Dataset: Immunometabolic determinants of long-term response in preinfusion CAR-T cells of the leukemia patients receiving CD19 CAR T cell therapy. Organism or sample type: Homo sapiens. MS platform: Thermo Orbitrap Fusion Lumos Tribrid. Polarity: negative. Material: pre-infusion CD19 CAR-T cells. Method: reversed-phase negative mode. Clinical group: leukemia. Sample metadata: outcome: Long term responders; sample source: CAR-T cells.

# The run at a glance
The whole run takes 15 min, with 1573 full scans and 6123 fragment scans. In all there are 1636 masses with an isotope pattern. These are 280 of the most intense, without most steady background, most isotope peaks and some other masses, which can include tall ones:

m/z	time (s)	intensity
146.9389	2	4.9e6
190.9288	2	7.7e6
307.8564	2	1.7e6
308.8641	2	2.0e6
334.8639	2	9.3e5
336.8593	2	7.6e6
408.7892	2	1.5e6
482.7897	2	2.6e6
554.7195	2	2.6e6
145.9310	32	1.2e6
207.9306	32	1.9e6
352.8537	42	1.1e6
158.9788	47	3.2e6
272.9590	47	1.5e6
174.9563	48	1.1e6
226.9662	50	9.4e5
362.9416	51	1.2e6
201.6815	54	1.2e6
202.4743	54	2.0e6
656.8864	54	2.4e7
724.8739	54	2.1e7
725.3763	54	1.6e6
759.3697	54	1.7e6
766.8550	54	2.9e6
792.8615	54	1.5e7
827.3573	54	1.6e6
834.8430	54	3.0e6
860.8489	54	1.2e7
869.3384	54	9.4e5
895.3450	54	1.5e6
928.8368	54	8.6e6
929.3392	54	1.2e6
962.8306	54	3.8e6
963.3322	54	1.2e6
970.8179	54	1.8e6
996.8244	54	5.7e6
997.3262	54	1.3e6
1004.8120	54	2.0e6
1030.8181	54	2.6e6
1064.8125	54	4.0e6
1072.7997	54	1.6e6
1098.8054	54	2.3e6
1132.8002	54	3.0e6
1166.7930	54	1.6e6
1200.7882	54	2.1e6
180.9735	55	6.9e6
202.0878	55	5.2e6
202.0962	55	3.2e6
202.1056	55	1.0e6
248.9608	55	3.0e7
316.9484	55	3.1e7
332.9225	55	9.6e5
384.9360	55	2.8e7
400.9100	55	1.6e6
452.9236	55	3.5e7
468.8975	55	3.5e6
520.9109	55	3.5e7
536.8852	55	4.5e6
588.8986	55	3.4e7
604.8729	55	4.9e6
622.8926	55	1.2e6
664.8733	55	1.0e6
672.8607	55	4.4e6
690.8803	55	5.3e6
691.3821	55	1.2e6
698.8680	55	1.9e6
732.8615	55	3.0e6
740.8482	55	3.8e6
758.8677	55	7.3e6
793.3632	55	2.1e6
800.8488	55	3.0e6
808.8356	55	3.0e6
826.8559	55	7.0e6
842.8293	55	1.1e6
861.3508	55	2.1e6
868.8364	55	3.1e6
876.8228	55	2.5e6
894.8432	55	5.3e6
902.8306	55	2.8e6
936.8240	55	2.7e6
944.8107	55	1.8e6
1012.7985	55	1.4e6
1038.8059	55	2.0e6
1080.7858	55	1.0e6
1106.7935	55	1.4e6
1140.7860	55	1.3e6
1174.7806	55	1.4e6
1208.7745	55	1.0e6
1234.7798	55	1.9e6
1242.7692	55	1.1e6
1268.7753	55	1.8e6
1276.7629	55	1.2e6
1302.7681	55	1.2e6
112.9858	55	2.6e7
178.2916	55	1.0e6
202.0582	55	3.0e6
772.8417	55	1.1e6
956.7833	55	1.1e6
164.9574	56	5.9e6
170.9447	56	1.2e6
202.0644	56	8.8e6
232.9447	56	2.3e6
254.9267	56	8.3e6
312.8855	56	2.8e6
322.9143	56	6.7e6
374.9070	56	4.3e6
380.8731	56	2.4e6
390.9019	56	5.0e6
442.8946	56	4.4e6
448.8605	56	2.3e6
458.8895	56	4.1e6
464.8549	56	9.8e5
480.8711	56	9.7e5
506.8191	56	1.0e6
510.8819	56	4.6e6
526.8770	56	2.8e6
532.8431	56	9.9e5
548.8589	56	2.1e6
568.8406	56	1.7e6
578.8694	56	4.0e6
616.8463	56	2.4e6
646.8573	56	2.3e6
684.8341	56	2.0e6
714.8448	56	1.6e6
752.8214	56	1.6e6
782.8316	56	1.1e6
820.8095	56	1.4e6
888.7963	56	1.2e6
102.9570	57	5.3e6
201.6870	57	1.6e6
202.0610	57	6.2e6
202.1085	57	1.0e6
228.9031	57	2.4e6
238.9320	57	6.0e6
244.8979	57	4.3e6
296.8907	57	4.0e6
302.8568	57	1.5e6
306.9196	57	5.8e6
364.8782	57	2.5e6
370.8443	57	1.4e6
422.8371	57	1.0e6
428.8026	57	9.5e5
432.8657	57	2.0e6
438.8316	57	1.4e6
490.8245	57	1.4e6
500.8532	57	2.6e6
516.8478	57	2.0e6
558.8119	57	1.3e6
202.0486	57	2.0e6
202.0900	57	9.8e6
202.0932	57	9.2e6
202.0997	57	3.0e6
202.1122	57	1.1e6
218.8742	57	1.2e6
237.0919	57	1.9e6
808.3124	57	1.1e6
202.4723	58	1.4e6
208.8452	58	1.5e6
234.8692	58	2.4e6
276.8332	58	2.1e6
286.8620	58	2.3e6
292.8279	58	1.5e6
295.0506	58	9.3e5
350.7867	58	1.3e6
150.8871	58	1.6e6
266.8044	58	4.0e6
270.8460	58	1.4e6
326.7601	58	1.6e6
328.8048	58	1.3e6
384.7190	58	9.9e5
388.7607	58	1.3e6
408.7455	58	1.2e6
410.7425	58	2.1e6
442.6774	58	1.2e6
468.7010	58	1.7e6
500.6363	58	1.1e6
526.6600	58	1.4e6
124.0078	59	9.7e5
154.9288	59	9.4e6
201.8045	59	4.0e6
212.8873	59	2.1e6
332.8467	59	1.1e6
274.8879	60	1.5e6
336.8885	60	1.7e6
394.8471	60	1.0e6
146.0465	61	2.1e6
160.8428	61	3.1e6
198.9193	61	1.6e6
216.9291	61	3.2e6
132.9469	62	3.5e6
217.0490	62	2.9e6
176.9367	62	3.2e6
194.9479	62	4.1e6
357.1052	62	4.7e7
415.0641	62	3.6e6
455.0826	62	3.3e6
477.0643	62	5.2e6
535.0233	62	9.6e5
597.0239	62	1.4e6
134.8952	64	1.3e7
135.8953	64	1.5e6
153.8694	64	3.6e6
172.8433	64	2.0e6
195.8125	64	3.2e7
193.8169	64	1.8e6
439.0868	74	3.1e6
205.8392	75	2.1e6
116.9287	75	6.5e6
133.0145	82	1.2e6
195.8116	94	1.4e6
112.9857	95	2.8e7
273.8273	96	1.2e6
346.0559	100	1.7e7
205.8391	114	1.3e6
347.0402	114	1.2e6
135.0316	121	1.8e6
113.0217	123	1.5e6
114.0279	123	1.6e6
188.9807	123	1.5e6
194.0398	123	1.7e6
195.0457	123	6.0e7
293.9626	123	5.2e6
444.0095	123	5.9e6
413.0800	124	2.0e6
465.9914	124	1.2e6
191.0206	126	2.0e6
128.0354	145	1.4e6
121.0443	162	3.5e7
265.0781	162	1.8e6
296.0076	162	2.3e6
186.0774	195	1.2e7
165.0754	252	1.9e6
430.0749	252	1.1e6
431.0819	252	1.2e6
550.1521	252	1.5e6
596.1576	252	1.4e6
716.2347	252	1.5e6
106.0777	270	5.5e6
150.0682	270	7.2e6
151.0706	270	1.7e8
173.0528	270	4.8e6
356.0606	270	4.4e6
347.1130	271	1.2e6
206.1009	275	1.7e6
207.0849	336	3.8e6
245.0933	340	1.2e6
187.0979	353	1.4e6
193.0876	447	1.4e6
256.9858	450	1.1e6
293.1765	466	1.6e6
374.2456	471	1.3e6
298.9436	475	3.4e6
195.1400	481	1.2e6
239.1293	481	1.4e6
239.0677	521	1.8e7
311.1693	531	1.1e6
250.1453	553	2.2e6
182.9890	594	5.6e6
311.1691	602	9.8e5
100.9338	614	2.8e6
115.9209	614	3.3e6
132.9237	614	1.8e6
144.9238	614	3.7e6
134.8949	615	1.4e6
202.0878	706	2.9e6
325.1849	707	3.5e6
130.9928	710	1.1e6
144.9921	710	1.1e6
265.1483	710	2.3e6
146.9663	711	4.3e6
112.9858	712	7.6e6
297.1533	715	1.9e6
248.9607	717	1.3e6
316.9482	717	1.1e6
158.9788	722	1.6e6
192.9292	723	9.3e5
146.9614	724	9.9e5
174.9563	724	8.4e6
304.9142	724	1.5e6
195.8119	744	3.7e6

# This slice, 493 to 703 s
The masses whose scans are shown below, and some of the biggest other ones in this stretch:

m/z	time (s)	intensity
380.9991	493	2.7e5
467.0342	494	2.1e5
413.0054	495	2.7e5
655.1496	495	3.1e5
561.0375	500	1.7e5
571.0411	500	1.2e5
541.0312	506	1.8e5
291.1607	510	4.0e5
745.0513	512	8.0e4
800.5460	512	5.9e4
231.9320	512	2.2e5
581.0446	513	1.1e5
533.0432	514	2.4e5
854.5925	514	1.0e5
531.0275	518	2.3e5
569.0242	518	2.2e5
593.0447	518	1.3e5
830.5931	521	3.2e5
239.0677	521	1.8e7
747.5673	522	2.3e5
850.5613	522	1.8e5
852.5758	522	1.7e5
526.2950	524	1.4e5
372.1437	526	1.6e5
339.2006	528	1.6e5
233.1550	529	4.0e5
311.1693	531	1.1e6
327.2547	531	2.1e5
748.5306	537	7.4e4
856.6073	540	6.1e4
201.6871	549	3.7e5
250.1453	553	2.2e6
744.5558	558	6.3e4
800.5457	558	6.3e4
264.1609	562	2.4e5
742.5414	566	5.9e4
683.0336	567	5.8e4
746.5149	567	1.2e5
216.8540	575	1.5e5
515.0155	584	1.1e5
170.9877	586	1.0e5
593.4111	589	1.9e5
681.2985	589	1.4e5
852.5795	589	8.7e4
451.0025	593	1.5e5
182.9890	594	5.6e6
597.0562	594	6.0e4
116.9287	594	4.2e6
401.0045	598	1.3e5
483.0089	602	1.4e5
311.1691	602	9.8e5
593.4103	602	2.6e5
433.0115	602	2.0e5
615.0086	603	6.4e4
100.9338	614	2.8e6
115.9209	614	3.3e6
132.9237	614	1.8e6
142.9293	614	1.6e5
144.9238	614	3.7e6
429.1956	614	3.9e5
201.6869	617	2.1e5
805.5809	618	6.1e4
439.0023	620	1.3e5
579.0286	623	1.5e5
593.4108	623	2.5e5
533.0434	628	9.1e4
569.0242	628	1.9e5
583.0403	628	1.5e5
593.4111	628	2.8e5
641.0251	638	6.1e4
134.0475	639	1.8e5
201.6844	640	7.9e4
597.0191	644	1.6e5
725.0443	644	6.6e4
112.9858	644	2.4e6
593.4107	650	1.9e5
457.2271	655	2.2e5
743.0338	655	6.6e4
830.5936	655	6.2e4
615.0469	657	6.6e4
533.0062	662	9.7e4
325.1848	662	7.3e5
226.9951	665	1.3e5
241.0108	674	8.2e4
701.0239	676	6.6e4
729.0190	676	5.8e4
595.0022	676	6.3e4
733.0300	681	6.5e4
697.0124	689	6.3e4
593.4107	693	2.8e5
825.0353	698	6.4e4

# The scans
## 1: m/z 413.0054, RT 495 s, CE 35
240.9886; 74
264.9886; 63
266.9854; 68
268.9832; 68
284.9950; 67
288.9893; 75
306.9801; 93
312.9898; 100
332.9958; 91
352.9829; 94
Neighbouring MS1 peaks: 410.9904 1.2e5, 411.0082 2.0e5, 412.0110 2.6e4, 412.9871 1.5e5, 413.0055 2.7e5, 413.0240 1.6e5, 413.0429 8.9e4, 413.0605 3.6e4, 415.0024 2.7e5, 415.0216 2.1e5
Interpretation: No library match. No formula scored well. Precursor loses C2H4O2 to 352.9829. The spectrum may be mixed.

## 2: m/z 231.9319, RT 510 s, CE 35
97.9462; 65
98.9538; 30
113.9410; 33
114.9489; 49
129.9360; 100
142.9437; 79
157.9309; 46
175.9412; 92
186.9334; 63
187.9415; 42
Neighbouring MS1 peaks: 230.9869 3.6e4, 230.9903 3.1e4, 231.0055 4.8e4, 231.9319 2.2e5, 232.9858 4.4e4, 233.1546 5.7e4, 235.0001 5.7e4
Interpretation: Reads as inorganic or metal-containing ion. (p = 0.80)

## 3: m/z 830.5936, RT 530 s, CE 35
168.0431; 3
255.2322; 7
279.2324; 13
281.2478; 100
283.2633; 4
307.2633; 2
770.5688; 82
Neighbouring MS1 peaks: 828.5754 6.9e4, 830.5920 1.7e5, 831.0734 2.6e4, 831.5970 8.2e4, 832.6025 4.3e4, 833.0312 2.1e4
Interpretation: phosphatidylcholine; PC 18:1_18:1; C44H84NO8P; [M+HCOO]-. Chain lengths come from the fragments; sn-positions and double-bond positions are open.
Peaks: 255.2322 C16H31O2-; 279.2324 C18H31O2-; 281.2478 C18H33O2-; 283.2633 C18H35O2-; 770.5688 C43H81NO8P- (C2H4O2 lost)

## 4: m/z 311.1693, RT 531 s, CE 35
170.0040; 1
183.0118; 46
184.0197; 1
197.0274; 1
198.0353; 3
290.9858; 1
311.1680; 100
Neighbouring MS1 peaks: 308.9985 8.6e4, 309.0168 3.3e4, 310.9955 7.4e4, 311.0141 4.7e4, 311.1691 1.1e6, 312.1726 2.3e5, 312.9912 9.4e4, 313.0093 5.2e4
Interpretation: C17H27O3S-; most likely C17H28O3S as [M-H]-. No structure assigned. (p = 0.99).
Chance of each structure for C17H28O3S [M-H]-: 4-undecan-3-ylbenzenesulfonic acid, CCCCCCCCC(CC)c1ccc(S(=O)(=O)O)cc1: 13%; 4-undecan-6-ylbenzenesulfonic acid, CCCCCC(CCCCC)c1ccc(S(=O)(=O)O)cc1: 11%; C11-LAS, CCCCCCC(CCCC)c1ccc(S(=O)(=O)O)cc1: 7%; 4-undecan-2-ylbenzenesulfonic acid, CCCCCCCCCC(C)c1ccc(S(=O)(=O)O)cc1: 7%; not listed: 62%
Peaks: 183.0118 C8H7O3S- (C9H20 lost); 311.1680 C17H27O3S- precursor

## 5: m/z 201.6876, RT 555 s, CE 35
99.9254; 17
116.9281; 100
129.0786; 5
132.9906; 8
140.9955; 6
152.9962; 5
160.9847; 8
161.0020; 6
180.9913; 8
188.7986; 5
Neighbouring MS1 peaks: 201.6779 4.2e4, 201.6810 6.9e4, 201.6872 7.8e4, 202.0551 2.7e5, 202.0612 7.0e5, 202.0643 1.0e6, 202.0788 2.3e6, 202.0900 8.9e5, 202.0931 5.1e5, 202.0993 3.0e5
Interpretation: Reads as inorganic or metal-containing ion. (p = 0.80) The spectrum may be mixed.

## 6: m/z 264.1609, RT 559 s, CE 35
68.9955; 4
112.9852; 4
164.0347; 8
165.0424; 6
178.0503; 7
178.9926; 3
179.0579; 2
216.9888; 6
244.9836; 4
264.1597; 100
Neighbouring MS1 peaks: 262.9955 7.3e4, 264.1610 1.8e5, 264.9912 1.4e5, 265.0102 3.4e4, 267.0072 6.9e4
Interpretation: C15H22NO3-; most likely C15H23NO3 as [M-H]-. No structure assigned.

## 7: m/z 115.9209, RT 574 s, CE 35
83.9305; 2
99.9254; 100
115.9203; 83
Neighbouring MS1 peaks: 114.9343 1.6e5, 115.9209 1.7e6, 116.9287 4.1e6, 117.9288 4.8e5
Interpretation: Reads as inorganic or metal-containing ion. This scan alone may not settle the call. (p = 0.78)

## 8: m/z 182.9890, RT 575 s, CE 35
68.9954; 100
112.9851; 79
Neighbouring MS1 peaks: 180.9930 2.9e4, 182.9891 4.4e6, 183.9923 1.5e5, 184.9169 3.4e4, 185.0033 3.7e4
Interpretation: The ion is C3HF6O2-. This scan alone may not settle the call. (p = 0.98).
Peaks: 68.9954 CF3- (C2HF3O2 lost); 112.9851 C2F3O2- (CHF3 lost)

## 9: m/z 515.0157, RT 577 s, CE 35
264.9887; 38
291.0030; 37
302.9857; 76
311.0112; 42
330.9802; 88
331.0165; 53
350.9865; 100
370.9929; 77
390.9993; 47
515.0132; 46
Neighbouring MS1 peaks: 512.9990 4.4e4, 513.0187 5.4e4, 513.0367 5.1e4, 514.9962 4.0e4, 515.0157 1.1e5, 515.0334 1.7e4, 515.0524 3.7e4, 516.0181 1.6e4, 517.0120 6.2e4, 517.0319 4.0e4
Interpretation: Reads as metal adduct ion. (p = 0.76)

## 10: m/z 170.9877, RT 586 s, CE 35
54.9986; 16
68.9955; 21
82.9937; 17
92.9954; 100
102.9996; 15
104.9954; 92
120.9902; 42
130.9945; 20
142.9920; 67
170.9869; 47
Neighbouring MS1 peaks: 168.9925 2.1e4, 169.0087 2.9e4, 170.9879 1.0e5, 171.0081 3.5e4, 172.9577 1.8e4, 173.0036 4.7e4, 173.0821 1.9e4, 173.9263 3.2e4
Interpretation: Tentative composition C5F5O-. (p = 0.82).
Chance of each structure for C5HF5O [M-H]-: 3,4,4,5,5-pentafluorocyclopent-2-en-1-one, O=C1C=C(F)C(F)(F)C1(F)F: 7%; 2,3,4,5,6-pentafluoro-2H-pyran, FC1=C(F)C(F)=C(F)C(F)O1: 4%; O=C1C(F)=CC(F)(F)C1(F)F (in silico): 4%; not listed: 85%
Peaks: 54.9986 C3F- (C2F4O lost); 68.9955 CF3- (C4F2O lost); 82.9937 C4FO- (CF4 lost); 92.9954 C3F3- (C2F2O lost); 104.9954 C4F3- (CF2O lost); 120.9902 C4F3O- (CF2 lost); 142.9920 C4F5- (CO lost); 170.9869 C5F5O- precursor

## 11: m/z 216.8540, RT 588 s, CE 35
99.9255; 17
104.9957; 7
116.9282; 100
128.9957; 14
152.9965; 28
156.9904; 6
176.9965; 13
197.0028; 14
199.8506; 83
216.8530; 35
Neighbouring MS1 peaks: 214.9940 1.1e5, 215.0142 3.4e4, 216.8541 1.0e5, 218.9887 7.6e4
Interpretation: Reads as inorganic or metal-containing ion. This scan alone may not settle the call. (p = 0.78)

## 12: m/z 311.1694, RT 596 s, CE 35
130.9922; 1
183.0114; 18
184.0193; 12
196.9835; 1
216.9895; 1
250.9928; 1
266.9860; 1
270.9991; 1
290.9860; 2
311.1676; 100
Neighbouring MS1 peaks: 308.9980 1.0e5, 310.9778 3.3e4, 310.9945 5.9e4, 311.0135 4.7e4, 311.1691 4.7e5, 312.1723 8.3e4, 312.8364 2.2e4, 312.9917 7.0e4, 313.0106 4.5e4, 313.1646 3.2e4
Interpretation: C17H27O3S-; most likely C17H28O3S as [M-H]-. No structure assigned. The call may need more than this one scan. (p = 0.70).
Peaks: 183.0114 C8H7O3S- (C9H20 lost); 184.0193 C8H8O3S-•; 311.1676 C17H27O3S- precursor

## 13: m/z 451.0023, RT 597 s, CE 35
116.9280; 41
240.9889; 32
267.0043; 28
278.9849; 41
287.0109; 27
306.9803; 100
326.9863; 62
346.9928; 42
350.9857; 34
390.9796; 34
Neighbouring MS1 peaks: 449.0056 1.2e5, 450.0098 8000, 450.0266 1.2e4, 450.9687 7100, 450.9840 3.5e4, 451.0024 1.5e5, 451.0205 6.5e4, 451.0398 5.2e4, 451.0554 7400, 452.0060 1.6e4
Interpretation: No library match. No formula scored well. Precursor loses C2H4O2 to 390.9796. The spectrum may be mixed.

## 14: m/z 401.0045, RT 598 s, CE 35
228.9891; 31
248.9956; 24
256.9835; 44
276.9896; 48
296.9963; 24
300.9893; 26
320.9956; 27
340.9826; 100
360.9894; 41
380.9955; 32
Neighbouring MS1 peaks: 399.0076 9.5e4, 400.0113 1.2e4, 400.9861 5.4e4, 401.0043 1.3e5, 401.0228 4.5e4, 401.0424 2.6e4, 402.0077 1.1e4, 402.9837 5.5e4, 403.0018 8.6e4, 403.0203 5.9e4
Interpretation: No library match. No formula scored well. Precursor loses HF to 380.9955, C2H4O2 to 340.9826.

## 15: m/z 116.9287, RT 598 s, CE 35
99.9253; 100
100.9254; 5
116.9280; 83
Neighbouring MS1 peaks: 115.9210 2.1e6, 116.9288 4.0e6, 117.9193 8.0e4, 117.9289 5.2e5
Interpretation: Reads as inorganic or metal-containing ion. This scan alone may not settle the call. (p = 0.78)

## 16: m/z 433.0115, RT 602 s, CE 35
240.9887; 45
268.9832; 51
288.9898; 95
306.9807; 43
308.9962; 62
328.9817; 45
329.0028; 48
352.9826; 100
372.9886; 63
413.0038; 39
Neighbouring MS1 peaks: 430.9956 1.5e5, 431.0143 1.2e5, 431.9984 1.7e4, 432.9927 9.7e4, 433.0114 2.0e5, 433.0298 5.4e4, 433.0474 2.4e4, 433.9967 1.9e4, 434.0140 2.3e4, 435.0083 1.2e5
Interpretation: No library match. No formula scored well. Precursor loses HF to 413.0038, C2H4O2 to 372.9886.

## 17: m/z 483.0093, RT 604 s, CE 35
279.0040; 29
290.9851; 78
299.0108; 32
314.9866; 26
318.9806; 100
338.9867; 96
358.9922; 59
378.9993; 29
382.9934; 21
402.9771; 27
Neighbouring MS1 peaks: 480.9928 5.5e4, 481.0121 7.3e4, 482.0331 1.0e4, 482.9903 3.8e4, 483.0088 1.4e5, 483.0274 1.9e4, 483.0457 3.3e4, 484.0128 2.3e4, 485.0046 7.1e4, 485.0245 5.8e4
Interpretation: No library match. No formula scored well.

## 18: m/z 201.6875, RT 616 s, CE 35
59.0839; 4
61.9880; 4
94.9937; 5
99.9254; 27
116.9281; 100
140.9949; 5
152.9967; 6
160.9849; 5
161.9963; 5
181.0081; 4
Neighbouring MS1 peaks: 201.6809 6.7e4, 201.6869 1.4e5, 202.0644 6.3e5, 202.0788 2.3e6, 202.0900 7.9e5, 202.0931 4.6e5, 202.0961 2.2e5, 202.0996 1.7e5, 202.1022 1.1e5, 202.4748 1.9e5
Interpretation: Reads as inorganic or metal-containing ion. (p = 0.80) The spectrum may be mixed.

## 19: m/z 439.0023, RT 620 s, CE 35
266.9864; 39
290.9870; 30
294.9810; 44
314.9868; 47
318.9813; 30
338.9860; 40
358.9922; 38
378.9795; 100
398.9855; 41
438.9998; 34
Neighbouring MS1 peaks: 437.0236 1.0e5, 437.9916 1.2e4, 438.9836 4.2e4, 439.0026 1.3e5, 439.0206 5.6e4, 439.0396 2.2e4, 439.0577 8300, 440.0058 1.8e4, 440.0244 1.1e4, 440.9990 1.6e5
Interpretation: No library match. No formula scored well. Precursor loses C2H4O2 to 378.9795.

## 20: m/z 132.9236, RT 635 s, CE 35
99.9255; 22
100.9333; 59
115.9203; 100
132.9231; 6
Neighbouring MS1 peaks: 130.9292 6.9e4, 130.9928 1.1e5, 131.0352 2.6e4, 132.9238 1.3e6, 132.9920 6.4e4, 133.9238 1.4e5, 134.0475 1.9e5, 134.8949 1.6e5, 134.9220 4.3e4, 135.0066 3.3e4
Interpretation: Reads as inorganic or metal-containing ion. (p = 0.80)

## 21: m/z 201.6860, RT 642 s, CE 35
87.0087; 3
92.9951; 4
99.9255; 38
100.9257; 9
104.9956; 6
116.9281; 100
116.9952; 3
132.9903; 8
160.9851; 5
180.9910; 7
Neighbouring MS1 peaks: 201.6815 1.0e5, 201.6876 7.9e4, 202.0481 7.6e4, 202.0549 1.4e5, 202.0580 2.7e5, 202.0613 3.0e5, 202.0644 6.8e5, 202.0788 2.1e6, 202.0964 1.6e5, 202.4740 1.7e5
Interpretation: Reads as inorganic or metal-containing ion. (p = 0.80) The spectrum may be mixed.

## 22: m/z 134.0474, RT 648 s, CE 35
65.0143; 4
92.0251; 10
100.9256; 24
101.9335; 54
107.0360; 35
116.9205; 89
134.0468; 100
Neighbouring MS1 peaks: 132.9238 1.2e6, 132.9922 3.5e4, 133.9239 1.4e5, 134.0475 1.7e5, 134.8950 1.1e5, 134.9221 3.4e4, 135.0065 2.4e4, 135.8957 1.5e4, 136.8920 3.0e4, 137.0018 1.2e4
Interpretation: The ion is C5H4N5-. Much of the strong signal is not assigned to this ion.

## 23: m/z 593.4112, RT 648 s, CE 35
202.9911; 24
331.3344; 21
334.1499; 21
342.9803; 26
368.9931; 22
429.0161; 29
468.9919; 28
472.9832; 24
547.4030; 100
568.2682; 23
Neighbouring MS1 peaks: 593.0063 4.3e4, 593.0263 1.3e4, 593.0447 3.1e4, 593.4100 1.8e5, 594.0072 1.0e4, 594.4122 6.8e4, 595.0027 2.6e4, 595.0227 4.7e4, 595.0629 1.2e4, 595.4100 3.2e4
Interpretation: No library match. No formula scored well. Precursor loses CH2O2 to 547.4030.

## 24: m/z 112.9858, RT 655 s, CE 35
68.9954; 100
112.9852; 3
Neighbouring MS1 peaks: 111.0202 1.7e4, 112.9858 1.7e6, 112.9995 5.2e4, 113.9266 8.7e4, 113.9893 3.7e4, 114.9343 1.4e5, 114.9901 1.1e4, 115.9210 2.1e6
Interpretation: C2F3O2-; most likely C2HF3O2 as [M-H]-. No structure assigned. This scan alone may not settle the call. (p = 0.89).
Chance of each structure for C2HF3O2 [M-H]-: Trifluoroacetic acid, O=C(O)C(F)(F)F: 41%; 2,2-difluoro-2-hydroxyacetyl fluoride, O=C(F)C(O)(F)F: 9%; 3,3,4-trifluorodioxetane, FC1OOC1(F)F: 4%; not listed: 46%
Peaks: 68.9954 CF3- (CO2 lost); 112.9852 C2F3O2- precursor

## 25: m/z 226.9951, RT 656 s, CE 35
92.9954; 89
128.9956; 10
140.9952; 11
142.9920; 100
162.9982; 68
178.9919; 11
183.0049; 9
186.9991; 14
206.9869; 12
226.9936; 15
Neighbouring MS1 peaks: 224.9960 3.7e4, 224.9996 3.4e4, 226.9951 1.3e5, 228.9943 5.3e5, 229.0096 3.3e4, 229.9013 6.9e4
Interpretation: The ion is C5H2F7O2-. (p = 0.97).
Peaks: 92.9954 C3F3- (C2H2F4O2 lost); 128.9956 C3HF4O- (C2HF3O lost); 142.9920 C4F5- (CH2F2O2 lost); 162.9982 C4HF6- (CHFO2 lost); 183.0049 C4H2F7- (CO2 lost); 206.9869 C5HF6O2- (HF lost); 226.9936 C5H2F7O2- precursor

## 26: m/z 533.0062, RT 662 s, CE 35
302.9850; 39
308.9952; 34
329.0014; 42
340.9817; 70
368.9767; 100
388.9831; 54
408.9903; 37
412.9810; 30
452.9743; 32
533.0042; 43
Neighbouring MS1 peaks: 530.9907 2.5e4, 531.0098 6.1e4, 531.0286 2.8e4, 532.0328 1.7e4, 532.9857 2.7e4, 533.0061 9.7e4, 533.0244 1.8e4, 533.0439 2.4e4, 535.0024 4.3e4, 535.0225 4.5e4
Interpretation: Reads as inorganic or metal-containing ion. (p = 0.65)

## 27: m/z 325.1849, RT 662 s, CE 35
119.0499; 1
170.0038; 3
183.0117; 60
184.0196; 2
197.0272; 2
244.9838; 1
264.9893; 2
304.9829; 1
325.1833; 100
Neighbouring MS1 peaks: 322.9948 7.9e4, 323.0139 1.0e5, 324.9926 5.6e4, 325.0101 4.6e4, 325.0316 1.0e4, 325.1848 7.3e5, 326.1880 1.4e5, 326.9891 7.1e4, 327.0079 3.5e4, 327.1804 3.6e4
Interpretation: C18H29O3S-; most likely C18H30O3S as [M-H]-. No structure assigned. (p = 0.99). Class: Benzene and substituted derivatives.
Chance of each structure for C18H30O3S [M-H]-: 4-dodecan-3-ylbenzenesulfonic acid, CCCCCCCCCC(CC)c1ccc(S(=O)(=O)O)cc1: 17%; 4-dodecan-6-ylbenzenesulfonic acid, CCCCCCC(CCCCC)c1ccc(S(=O)(=O)O)cc1: 12%; 4-dodecan-2-ylbenzenesulfonic acid, CCCCCCCCCCC(C)c1ccc(S(=O)(=O)O)cc1: 6%; Dodecylbenzenesulfonic acid, CCCCCCCCCCCCc1ccc(S(=O)(=O)O)cc1: 5%; not listed: 60%
Peaks: 183.0117 C8H7O3S- (C10H22 lost); 325.1833 C18H29O3S- precursor

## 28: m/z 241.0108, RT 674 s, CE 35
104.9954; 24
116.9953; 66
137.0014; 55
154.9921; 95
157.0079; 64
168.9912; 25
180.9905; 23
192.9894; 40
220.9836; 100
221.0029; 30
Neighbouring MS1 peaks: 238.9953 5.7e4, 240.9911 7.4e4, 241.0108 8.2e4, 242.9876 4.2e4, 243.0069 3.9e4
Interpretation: The ion is C6H4F7O2-. (p = 0.97).
Peaks: 104.9954 C4F3-; 116.9953 C5F3-; 137.0014 C5HF4-; 154.9921 C5F5-; 157.0079 C5H2F5- (CH2F2O2 lost); 192.9894 C5F7- (CH4O2 lost); 221.0029 C6H3F6O2- (HF lost)

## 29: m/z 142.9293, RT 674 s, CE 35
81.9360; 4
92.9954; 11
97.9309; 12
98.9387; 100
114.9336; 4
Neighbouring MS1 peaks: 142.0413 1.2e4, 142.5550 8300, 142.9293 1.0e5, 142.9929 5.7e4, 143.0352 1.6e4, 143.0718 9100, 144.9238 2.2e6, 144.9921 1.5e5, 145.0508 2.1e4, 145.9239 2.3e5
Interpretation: Reads as inorganic or metal-containing ion. (p = 0.80)

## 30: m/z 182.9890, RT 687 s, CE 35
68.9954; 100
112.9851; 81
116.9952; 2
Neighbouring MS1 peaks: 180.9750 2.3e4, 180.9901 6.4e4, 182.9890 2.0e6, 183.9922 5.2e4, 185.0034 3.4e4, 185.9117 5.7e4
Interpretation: The ion is C3HF6O2-. (p = 1.00).
Peaks: 68.9954 CF3- (C2HF3O2 lost); 112.9851 C2F3O2- (CHF3 lost)

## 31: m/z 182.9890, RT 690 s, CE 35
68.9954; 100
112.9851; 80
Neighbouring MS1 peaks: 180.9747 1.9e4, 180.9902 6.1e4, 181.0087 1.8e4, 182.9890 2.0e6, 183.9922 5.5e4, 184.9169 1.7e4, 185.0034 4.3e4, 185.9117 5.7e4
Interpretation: The ion is C3HF6O2-. (p = 1.00).
Peaks: 68.9954 CF3- (C2HF3O2 lost); 112.9851 C2F3O2- (CHF3 lost)

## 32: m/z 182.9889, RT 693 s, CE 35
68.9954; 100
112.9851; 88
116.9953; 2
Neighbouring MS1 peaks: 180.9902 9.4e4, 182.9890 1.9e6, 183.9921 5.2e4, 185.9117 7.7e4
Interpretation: The ion is C3HF6O2-. (p = 1.00).
Peaks: 68.9954 CF3- (C2HF3O2 lost); 112.9851 C2F3O2- (CHF3 lost)

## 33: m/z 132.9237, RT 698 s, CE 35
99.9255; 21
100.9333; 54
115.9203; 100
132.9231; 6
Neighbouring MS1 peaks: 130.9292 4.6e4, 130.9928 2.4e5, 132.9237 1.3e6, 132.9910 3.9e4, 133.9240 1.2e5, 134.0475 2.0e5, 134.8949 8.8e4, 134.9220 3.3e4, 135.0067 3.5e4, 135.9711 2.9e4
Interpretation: Reads as inorganic or metal-containing ion. (p = 0.80)

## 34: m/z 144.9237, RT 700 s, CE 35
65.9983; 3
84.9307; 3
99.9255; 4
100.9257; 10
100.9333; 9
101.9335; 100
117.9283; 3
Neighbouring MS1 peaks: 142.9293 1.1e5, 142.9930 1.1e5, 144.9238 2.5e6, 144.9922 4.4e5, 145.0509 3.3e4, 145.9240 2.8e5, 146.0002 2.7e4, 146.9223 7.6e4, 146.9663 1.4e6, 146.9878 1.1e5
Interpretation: Reads as inorganic or metal-containing ion. (p = 0.80)

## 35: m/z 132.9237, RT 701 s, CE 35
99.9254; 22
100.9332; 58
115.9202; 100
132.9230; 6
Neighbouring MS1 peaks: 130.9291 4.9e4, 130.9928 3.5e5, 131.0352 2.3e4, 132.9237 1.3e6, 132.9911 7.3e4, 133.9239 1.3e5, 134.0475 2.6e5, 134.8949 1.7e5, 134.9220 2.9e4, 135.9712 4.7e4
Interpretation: Reads as inorganic or metal-containing ion. (p = 0.80)

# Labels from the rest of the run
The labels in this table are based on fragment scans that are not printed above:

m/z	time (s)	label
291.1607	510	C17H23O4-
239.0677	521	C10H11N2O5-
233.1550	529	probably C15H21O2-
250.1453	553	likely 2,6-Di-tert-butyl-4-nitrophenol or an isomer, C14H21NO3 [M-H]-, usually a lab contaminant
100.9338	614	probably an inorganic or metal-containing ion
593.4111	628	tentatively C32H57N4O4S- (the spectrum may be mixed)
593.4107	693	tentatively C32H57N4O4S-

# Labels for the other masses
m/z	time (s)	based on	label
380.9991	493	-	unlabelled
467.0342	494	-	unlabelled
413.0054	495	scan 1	unlabelled
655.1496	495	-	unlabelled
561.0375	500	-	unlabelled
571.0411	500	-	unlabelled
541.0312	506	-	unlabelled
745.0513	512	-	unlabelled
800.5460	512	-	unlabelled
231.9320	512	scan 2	probably an inorganic or metal-containing ion
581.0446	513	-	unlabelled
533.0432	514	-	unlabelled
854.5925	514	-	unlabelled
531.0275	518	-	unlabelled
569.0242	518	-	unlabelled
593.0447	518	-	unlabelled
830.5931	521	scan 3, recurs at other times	PC 18:1_18:1, C44H84NO8P [M+HCOO]- (perhaps background, or a peak's tail)
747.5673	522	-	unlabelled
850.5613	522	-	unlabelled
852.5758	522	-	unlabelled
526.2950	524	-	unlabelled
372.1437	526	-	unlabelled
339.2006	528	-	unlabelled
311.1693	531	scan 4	probably C17H28O3S [M-H]-
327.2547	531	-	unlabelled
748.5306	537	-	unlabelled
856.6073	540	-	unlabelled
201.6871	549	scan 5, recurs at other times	probably an inorganic or metal-containing ion (perhaps background, or a peak's tail)
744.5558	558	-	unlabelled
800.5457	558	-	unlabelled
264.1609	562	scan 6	probably C15H23NO3 [M-H]-
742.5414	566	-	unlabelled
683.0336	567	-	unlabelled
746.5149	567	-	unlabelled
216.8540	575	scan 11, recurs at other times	probably an inorganic or metal-containing ion (perhaps background, or a peak's tail)
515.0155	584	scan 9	probably a metal adduct ion
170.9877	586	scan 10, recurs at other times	tentatively C5F5O- (perhaps background, or a peak's tail)
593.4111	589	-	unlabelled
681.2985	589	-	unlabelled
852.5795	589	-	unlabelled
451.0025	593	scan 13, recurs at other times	unlabelled (perhaps background, or a peak's tail)
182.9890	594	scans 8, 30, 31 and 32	probably C3HF6O2-
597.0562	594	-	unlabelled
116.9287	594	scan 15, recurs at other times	probably an inorganic or metal-containing ion (perhaps background, or a peak's tail)
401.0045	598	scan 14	unlabelled
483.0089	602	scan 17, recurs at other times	unlabelled (perhaps background, or a peak's tail)
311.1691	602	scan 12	probably C17H28O3S [M-H]-
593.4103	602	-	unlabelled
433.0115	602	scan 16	unlabelled
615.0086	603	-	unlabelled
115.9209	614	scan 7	probably an inorganic or metal-containing ion
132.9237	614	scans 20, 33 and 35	probably an inorganic or metal-containing ion
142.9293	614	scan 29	probably an inorganic or metal-containing ion
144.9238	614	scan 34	probably an inorganic or metal-containing ion
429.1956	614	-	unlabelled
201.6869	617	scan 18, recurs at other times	probably an inorganic or metal-containing ion (perhaps background, or a peak's tail)
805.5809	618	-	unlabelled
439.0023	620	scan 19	unlabelled
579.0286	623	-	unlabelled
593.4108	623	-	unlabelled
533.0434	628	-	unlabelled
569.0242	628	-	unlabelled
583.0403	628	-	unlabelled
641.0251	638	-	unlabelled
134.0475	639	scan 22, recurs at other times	probably C5H4N5- (the spectrum may be mixed) (perhaps background, or a peak's tail)
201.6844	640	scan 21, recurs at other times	probably an inorganic or metal-containing ion (perhaps background, or a peak's tail)
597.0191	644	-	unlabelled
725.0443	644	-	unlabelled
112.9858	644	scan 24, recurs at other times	probably C2HF3O2 [M-H]- (perhaps background, or a peak's tail)
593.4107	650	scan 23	unlabelled
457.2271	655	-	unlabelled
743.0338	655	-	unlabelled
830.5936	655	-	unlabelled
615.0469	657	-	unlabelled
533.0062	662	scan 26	probably an inorganic or metal-containing ion
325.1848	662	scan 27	probably C18H30O3S [M-H]-
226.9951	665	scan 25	C5H2F7O2-
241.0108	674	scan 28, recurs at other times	C6H4F7O2- (perhaps background, or a peak's tail)
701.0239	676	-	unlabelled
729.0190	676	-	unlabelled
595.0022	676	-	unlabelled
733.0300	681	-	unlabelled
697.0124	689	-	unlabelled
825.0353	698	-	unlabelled